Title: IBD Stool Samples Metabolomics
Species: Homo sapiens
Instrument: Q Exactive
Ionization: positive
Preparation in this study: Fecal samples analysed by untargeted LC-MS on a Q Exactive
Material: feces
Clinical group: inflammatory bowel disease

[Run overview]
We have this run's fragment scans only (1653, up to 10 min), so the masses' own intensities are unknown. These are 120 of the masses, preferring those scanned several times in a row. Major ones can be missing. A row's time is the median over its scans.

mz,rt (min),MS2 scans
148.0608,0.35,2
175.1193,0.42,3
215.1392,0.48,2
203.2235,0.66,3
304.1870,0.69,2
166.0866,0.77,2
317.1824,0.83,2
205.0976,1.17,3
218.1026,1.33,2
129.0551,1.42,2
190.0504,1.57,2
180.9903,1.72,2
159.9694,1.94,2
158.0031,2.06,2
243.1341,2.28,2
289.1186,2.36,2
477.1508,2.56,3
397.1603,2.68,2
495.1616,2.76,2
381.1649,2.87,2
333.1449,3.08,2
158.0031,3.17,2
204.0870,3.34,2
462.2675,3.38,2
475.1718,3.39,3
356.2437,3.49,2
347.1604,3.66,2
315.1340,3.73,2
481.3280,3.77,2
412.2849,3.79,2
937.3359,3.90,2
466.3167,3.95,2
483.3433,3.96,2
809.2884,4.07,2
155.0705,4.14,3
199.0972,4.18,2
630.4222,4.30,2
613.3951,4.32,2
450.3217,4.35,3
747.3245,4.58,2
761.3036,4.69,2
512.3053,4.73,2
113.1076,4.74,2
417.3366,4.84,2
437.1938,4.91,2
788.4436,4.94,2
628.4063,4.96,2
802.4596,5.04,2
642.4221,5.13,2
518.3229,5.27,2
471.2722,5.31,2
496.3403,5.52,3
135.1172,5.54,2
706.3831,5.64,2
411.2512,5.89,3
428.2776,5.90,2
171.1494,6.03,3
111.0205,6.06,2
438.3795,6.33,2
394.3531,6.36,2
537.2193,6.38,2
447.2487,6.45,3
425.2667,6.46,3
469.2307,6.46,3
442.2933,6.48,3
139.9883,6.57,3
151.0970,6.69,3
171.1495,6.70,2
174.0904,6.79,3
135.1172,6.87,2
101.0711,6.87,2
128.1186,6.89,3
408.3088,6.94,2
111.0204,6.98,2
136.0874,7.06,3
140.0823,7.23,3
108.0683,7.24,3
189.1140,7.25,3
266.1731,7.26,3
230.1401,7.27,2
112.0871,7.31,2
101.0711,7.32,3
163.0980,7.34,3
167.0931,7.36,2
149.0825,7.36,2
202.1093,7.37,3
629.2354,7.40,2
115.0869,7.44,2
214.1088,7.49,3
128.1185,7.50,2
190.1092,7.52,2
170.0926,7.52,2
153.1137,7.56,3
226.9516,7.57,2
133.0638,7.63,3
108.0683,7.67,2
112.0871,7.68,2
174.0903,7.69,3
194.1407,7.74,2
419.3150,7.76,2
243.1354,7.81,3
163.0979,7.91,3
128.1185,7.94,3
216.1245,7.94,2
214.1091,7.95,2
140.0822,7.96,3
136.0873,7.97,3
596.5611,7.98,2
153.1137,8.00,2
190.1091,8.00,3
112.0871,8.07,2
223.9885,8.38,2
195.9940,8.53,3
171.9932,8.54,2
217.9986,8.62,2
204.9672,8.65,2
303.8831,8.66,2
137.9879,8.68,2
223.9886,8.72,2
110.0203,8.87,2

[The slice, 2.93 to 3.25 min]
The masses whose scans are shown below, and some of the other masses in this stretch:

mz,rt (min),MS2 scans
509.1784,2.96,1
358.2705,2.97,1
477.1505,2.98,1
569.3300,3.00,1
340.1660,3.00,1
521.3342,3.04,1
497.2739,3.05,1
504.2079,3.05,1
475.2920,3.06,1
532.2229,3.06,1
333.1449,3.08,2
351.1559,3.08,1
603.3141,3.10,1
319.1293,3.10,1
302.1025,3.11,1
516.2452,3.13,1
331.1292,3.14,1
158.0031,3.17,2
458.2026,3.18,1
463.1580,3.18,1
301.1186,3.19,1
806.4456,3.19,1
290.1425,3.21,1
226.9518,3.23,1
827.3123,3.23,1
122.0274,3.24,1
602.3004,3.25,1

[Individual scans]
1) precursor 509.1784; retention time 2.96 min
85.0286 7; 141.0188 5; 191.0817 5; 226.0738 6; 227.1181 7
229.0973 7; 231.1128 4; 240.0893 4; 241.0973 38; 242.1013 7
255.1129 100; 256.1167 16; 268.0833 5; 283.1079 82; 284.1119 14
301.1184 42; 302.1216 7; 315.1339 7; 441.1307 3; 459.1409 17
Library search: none. Formula candidates: C24H33N2O6S2+, score 0.15. Low-mass fragments fit 85.0286 C4H5O2+.

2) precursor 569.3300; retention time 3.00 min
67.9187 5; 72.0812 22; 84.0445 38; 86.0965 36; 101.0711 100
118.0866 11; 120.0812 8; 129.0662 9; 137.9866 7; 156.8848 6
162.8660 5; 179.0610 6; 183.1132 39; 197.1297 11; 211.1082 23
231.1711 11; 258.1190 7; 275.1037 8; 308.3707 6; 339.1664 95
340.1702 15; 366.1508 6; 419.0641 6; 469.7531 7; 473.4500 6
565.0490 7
Ion C26H45N6O8+, likely [M+H]+ of C26H44N6O8; structure open. Estimated probability 0.92.
Ranked candidates for C26H44N6O8 [M+H]+:
- 6% CCC(C)C(NC(=O)C(CCC(N)=O)NC(=O)C(NC(=O)C1CCC(=O)N1)C(C)C)C(=O)NC(C(=O)O)C(C)C (in silico)
- 5% CC(C)CC(NC(=O)C(CCC(N)=O)NC(=O)C(NC(=O)C1CCC(=O)N1)C(C)C)C(=O)NC(C(=O)O)C(C)C (in silico)
- 89% something else
Annotated peaks:
- m/z 339.1664 C15H23N4O5+
- m/z 258.1190 C8H20NO8+
- m/z 231.1711 C11H23N2O3+
- m/z 211.1082 C10H15N2O3+
- m/z 197.1297 C10H17N2O2+
- m/z 183.1132 C9H15N2O2+
- m/z 179.0610 C12H7N2+
- m/z 129.0662 C5H9N2O2+
- m/z 120.0812 C8H10N+
- m/z 118.0866 C5H12NO2+
- m/z 101.0711 C4H9N2O+
- m/z 86.0965 C5H12N+
- m/z 84.0445 C4H6NO+
- m/z 72.0812 C4H10N+

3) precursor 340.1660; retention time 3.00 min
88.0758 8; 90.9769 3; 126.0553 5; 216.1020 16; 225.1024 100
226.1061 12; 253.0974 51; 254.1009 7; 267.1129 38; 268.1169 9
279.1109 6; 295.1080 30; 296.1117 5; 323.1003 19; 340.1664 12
Ion formula probably C19H22N3O3+. Estimated probability 0.59.
Annotated peaks:
- m/z 340.1664 C19H22N3O3+ precursor
- m/z 295.1080 C17H15N2O3+ (loss of C2H7N)
- m/z 267.1129 C16H15N2O2+ (loss of C3H7NO)
- m/z 253.0974 C15H13N2O2+ (loss of C4H9NO)
- m/z 225.1024 C14H13N2O+ (loss of C5H9NO2)
- m/z 216.1020 C13H14NO2+ (loss of C6H8N2O)
- m/z 126.0553 C6H8NO2+
- m/z 88.0758 C4H10NO+

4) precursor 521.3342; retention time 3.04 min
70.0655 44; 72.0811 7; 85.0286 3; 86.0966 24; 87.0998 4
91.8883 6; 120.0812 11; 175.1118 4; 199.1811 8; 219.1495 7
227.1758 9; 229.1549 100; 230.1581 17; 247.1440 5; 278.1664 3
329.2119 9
Ion C27H45N4O6+, likely [M+H]+ of C27H44N4O6; structure open. A better scan would help confirm this. Estimated probability 0.89.
Annotated peaks:
- m/z 329.2119 C21H29O3+ (loss of C6H16N4O3)
- m/z 247.1440 C14H19N2O2+
- m/z 229.1549 C11H21N2O3+
- m/z 227.1758 C12H23N2O2+
- m/z 219.1495 C13H19N2O+
- m/z 199.1811 C11H23N2O+
- m/z 175.1118 C12H15O+
- m/z 120.0812 C8H10N+
- m/z 86.0966 C5H12N+
- m/z 72.0811 C4H10N+
- m/z 70.0655 C4H8N+

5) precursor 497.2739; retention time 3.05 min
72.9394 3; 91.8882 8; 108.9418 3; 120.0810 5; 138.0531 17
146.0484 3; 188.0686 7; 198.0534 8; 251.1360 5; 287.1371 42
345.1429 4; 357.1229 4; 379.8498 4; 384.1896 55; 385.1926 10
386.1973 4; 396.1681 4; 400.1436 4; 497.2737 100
Ion C25H38N4NaO5+, likely [M+Na]+ of C25H38N4O5; structure open. Estimated probability 0.96.
Ranked candidates for C25H38N4O5 [M+Na]+:
- 7% CCC(C)C(NC(=O)C1CCCN1C(=O)C(Cc1ccccc1)NC(=O)C(N)C(C)C)C(=O)O (in silico)
- 6% CC(C)CC(NC(=O)C1CCCN1C(=O)C(Cc1ccccc1)NC(=O)C(N)C(C)C)C(=O)O (in silico)
- 87% something else
Annotated peaks:
- m/z 497.2737 C25H38N4NaO5+ precursor
- m/z 384.1896 C19H27N3NaO4+ (loss of C6H11NO)
- m/z 345.1429 C16H22N2NaO5+ (loss of C9H16N2)
- m/z 287.1371 C14H20N2NaO3+
- m/z 251.1360 C8H19N4O5+
- m/z 198.0534 C10H9NNaO2+
- m/z 188.0686 C9H11NNaO2+
- m/z 138.0531 C5H9NNaO2+
- m/z 120.0810 C8H10N+

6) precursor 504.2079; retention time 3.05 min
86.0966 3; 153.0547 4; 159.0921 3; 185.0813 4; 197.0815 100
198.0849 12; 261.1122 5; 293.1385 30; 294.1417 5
Ion C22H34NO12+, likely [M+NH4]+ of C22H30O12; structure open. Estimated probability 0.97.
Annotated peaks:
- m/z 293.1385 C16H21O5+
- m/z 261.1122 C15H17O4+
- m/z 197.0815 C10H13O4+

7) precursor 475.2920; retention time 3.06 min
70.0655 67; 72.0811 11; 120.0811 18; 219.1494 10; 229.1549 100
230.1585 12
Elutes with scan 5, and the two masses fit one molecule, C25H38N4O5, as [M+Na]+ there and [M+H]+ here. So this ion is probably C25H39N4O5+.
Annotated peaks:
- m/z 229.1549 C11H21N2O3+
- m/z 219.1494 C13H19N2O+
- m/z 120.0811 C8H10N+
- m/z 72.0811 C4H10N+
- m/z 70.0655 C4H8N+

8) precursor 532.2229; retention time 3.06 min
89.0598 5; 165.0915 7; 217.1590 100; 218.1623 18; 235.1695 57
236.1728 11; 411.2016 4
Ion formula probably C24H38NO10S+. Estimated probability 0.67.
Annotated peaks:
- m/z 235.1695 C15H23O2+
- m/z 217.1590 C15H21O+
- m/z 165.0915 C10H13O2+
- m/z 89.0598 C4H9O2+

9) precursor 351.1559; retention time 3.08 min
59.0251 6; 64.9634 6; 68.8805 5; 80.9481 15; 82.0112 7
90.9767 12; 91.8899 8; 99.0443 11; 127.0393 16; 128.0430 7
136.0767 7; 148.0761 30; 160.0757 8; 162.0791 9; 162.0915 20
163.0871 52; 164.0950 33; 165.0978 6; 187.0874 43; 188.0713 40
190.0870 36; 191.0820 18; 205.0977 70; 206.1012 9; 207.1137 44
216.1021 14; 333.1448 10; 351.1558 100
Ion formula probably C17H23N2O6+. This ion alone may not settle the call. Estimated probability 0.57.
Annotated peaks:
- m/z 351.1558 C17H23N2O6+ precursor
- m/z 333.1448 C17H21N2O5+ (loss of H2O)
- m/z 216.1021 C13H14NO2+ (loss of C4H9NO4)
- m/z 207.1137 C11H15N2O2+ (loss of C6H8O4)
- m/z 205.0977 C11H13N2O2+ (loss of C6H10O4)
- m/z 191.0820 C10H11N2O2+ (loss of C7H12O4)
- m/z 190.0870 C11H12NO2+ (loss of C6H11NO4)
- m/z 188.0713 C11H10NO2+ (loss of C6H13NO4)
- m/z 187.0874 C11H11N2O+ (loss of C6H12O5)
- m/z 164.0950 C9H12N2O+•
- m/z 163.0871 C9H11N2O+ (loss of C8H12O5)
- m/z 162.0915 C10H12NO+ (loss of C7H11NO5)
- m/z 162.0791 C9H10N2O+•
- m/z 160.0757 C10H10NO+ (loss of C7H13NO5)
- m/z 148.0761 C9H10NO+
- m/z 136.0767 C8H10NO+
- m/z 127.0393 C6H7O3+
- m/z 99.0443 C5H7O2+

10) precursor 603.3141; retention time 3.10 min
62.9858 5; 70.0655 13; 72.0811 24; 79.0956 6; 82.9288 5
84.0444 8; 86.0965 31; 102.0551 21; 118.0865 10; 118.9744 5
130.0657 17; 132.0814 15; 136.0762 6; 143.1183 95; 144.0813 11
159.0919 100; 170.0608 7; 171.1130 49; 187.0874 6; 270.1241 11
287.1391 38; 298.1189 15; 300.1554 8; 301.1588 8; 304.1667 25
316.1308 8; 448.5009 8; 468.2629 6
Tentatively CC(C)CC(NC(=O)C(CCC(=O)O)NC(=O)CN)C(=O)NC(C(=O)NC(Cc1c[nH]c2ccccc12)C(=O)O)C(C)C or a related isomer (C29H42N6O8, [M+H]+). Estimated probability 0.52. Likely class: Polypeptides.
Annotated peaks:
- m/z 304.1667 C16H22N3O3+
- m/z 301.1588 C22H21O+
- m/z 300.1554 C13H22N3O5+
- m/z 298.1189 C16H16N3O3+
- m/z 287.1391 C16H19N2O3+
- m/z 270.1241 C15H16N3O2+
- m/z 187.0874 C11H11N2O+
- m/z 171.1130 C8H15N2O2+
- m/z 170.0608 C11H8NO+
- m/z 159.0919 C10H11N2+
- m/z 144.0813 C10H10N+
- m/z 143.1183 C7H15N2O+
- m/z 136.0762 C8H10NO+
- m/z 132.0814 C9H10N+
- m/z 130.0657 C9H8N+
- m/z 118.0865 C5H12NO2+
- m/z 102.0551 C4H8NO2+
- m/z 86.0965 C5H12N+
- m/z 84.0444 C4H6NO+
- m/z 72.0811 C4H10N+
- m/z 70.0655 C4H8N+

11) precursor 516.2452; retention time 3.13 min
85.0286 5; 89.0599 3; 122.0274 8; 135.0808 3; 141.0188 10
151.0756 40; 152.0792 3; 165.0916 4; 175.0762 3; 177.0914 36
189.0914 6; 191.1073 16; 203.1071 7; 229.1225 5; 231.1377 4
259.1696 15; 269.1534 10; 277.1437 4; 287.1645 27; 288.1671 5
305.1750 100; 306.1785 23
Ion formula probably C24H38NO11+. Estimated probability 0.57.
Annotated peaks:
- m/z 305.1750 C18H25O4+
- m/z 287.1645 C18H23O3+
- m/z 269.1534 C18H21O2+
- m/z 259.1696 C17H23O2+
- m/z 229.1225 C15H17O2+
- m/z 203.1071 C13H15O2+
- m/z 191.1073 C12H15O2+
- m/z 189.0914 C12H13O2+
- m/z 177.0914 C11H13O2+
- m/z 151.0756 C9H11O2+
- m/z 141.0188 C6H5O4+
- m/z 85.0286 C4H5O2+

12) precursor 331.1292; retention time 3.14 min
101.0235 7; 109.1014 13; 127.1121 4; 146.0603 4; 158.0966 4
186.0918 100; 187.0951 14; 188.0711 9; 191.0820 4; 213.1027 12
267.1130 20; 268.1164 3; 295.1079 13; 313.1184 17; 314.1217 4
Ion formula probably C17H19N2O5+. Estimated probability 0.69.
Annotated peaks:
- m/z 313.1184 C17H17N2O4+ (loss of H2O)
- m/z 295.1079 C17H15N2O3+ (loss of 2 H2O)
- m/z 267.1130 C16H15N2O2+ (loss of CH2O2 + H2O)
- m/z 213.1027 C13H13N2O+ (loss of C4H6O4)
- m/z 188.0711 C11H10NO2+ (loss of C6H9NO3)
- m/z 186.0918 C12H12NO+ (loss of C5H7NO4)
- m/z 109.1014 C8H13+
- m/z 101.0235 C4H5O3+

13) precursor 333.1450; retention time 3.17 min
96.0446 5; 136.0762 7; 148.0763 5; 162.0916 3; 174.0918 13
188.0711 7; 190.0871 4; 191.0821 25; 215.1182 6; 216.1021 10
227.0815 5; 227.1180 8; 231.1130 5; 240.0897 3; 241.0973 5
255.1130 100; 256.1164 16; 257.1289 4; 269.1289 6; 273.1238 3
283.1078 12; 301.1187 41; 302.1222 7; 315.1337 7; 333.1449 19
Ion C17H21N2O5+, likely [M+H]+ of C17H20N2O5; structure open. Estimated probability 0.96.
Annotated peaks:
- m/z 333.1449 C17H21N2O5+ precursor
- m/z 315.1337 C17H19N2O4+ (loss of H2O)
- m/z 301.1187 C16H17N2O4+ (loss of CH4O)
- m/z 283.1078 C16H15N2O3+
- m/z 269.1289 C16H17N2O2+ (loss of CH2O2 + H2O)
- m/z 255.1130 C15H15N2O2+ (loss of C2H6O3)
- m/z 241.0973 C14H13N2O2+ (loss of C3H8O3)
- m/z 231.1130 C13H15N2O2+ (loss of C4H6O3)
- m/z 227.1180 C14H15N2O+ (loss of C3H6O4)
- m/z 227.0815 C13H11N2O2+ (loss of C4H10O3)
- m/z 216.1021 C13H14NO2+ (loss of C4H7NO3)
- m/z 215.1182 C13H15N2O+ (loss of C4H6O4)
- m/z 191.0821 C10H11N2O2+ (loss of C7H10O3)
- m/z 188.0711 C11H10NO2+ (loss of C6H11NO3)
- m/z 174.0918 C11H12NO+ (loss of C6H9NO4)
- m/z 148.0763 C9H10NO+ (loss of C8H11NO4)
- m/z 136.0762 C8H10NO+ (loss of C9H11NO4)
- m/z 96.0446 C5H6NO+

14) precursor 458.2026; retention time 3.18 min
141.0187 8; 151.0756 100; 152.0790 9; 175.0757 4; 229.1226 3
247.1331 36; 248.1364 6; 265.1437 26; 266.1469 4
Ion C21H32NO10+, likely [M+NH4]+ of C21H28O10; structure open. Estimated probability 1.00.
Ranked candidates for C21H28O10 [M+NH4]+:
- 45% gamma-CEHC glucuronide, Cc1c(OC2OC(C(=O)O)C(O)C(O)C2O)cc2c(c1C)OC(C)(CCC(=O)O)CC2
- 55% something else
Annotated peaks:
- m/z 265.1437 C15H21O4+ (loss of C6H11NO6)
- m/z 247.1331 C15H19O3+
- m/z 151.0756 C9H11O2+
- m/z 141.0187 C6H5O4+

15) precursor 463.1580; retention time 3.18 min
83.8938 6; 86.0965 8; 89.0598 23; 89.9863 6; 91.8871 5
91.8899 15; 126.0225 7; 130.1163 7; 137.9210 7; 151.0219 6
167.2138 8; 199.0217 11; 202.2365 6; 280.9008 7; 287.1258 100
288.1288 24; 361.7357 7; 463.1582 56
Comes out with scan 14, and together they fit one molecule, C21H28O10, as [M+NH4]+ there and [M+Na]+ here. The ion is then C21H28NaO10+.
Annotated peaks:
- m/z 463.1582 C21H28NaO10+ precursor
- m/z 287.1258 C15H20NaO4+ (loss of C6H8O6)
- m/z 199.0217 C6H8NaO6+
- m/z 89.0598 C4H9O2+

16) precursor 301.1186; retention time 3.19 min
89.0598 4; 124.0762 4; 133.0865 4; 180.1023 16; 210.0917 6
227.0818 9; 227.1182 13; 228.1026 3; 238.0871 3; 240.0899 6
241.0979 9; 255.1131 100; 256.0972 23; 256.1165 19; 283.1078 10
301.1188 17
The ion is C16H17N2O4+. Estimated probability 1.00.
Annotated peaks:
- m/z 301.1188 C16H17N2O4+ precursor
- m/z 283.1078 C16H15N2O3+ (loss of H2O)
- m/z 256.0972 C15H14NO3+ (loss of CH3NO)
- m/z 255.1131 C15H15N2O2+ (loss of CH2O2)
- m/z 241.0979 C14H13N2O2+ (loss of C2H4O2)
- m/z 227.1182 C14H15N2O+ (loss of C2H2O3)
- m/z 227.0818 C13H11N2O2+ (loss of C3H6O2)
- m/z 210.0917 C14H12NO+ (loss of C2H5NO3)
- m/z 180.1023 C10H14NO2+ (loss of C6H3NO2)

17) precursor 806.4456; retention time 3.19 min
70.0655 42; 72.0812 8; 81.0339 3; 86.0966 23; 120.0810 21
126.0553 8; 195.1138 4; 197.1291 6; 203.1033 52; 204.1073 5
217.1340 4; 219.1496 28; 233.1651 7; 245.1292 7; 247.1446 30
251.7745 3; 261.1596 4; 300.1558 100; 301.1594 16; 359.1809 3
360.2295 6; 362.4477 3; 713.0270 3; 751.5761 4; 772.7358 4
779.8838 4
Ion C42H60N7O9+, likely [M+H]+ of C42H59N7O9; structure open. Estimated probability 0.98. Likely class: Polypeptides.
Annotated peaks:
- m/z 360.2295 C20H30N3O3+
- m/z 300.1558 C13H22N3O5+
- m/z 247.1446 C14H19N2O2+
- m/z 245.1292 C14H17N2O2+
- m/z 233.1651 C14H21N2O+
- m/z 219.1496 C13H19N2O+
- m/z 217.1340 C13H17N2O+
- m/z 197.1291 C10H17N2O2+
- m/z 195.1138 C10H15N2O2+
- m/z 126.0553 C6H8NO2+
- m/z 120.0810 C8H10N+
- m/z 86.0966 C5H12N+
- m/z 72.0812 C4H10N+
- m/z 70.0655 C4H8N+

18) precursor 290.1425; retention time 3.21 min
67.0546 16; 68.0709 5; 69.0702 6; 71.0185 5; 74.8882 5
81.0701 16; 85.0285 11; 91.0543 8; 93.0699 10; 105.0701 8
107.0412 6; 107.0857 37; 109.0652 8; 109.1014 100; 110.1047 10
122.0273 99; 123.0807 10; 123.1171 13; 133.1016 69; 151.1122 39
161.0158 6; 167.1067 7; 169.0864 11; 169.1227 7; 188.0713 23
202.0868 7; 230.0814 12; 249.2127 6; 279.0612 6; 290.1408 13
Ion C13H24NO4S+, likely [M+H]+ of C13H23NO4S; structure open. Estimated probability 0.92.
Annotated peaks:
- m/z 290.1408 C13H24NO4S+ precursor
- m/z 169.1227 C10H17O2+ (loss of C3H7NO2S)
- m/z 169.0864 C9H13O3+ (loss of C4H11NOS)
- m/z 167.1067 C10H15O2+ (loss of C3H9NO2S)
- m/z 151.1122 C10H15O+ (loss of C3H9NO3S)
- m/z 133.1016 C10H13+
- m/z 123.1171 C9H15+ (loss of C4H9NO4S)
- m/z 123.0807 C8H11O+ (loss of C5H13NO3S)
- m/z 122.0273 C3H8NO2S+ (loss of C10H16O2)
- m/z 109.1014 C8H13+ (loss of C5H11NO4S)
- m/z 109.0652 C7H9O+ (loss of C6H15NO3S)
- m/z 107.0857 C8H11+ (loss of C5H13NO4S)
- m/z 105.0701 C8H9+
- m/z 93.0699 C7H9+ (loss of C6H15NO4S)
- m/z 91.0543 C7H7+
- m/z 85.0285 C4H5O2+
- m/z 81.0701 C6H9+
- m/z 69.0702 C5H9+
- m/z 67.0546 C5H7+

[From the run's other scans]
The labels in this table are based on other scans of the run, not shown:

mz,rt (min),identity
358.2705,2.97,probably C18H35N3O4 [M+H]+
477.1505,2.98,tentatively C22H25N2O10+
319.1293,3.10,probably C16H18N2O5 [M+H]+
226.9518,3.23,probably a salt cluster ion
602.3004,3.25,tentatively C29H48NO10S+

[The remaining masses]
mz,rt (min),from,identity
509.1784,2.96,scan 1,no label
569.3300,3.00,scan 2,probably C26H44N6O8 [M+H]+
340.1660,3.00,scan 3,tentatively C19H22N3O3+
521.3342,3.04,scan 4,probably C27H44N4O6 [M+H]+
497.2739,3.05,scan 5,probably C25H38N4O5 [M+Na]+
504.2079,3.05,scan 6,probably C22H30O12 [M+NH4]+
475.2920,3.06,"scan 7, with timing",probably [M+H]+ of the molecule that gives 497.2739 (C25H38N4O5)
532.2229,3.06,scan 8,tentatively C24H38NO10S+
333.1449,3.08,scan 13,probably C17H20N2O5 [M+H]+
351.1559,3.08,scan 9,tentatively C17H23N2O6+
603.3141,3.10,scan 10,"tentatively CC(C)CC(NC(=O)C(CCC(=O)O)NC(=O)CN)C(=O)NC(C(=O)NC(Cc1c[nH]c2ccccc12)C(=O)O)C(C)C or an isomer, C29H42N6O8 [M+H]+"
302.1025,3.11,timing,probably [M+H-NH3]+ of the molecule that gives 319.1293 (C16H18N2O5)
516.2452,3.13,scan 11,tentatively C24H38NO11+
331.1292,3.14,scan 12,tentatively C17H19N2O5+
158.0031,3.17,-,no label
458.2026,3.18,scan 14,probably C21H28O10 [M+NH4]+
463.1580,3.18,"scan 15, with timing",probably [M+Na]+ of the molecule that gives 458.2026 (C21H28O10)
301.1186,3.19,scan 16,C16H17N2O4+
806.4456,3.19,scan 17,probably C42H59N7O9 [M+H]+
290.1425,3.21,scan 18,probably C13H23NO4S [M+H]+
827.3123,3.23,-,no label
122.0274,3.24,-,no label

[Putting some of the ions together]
- At 3.05 min, 2 masses probably come from one molecule, C25H38N4O5: 497.2739 [M+Na]+ and 475.2920 [M+H]+.
- At 3.10 min, 2 masses probably come from one molecule, C16H18N2O5: 319.1293 [M+H]+ and 302.1025 [M+H-NH3]+.
- At 3.18 min, 2 masses probably come from one molecule, C21H28O10: 458.2026 [M+NH4]+ and 463.1580 [M+Na]+.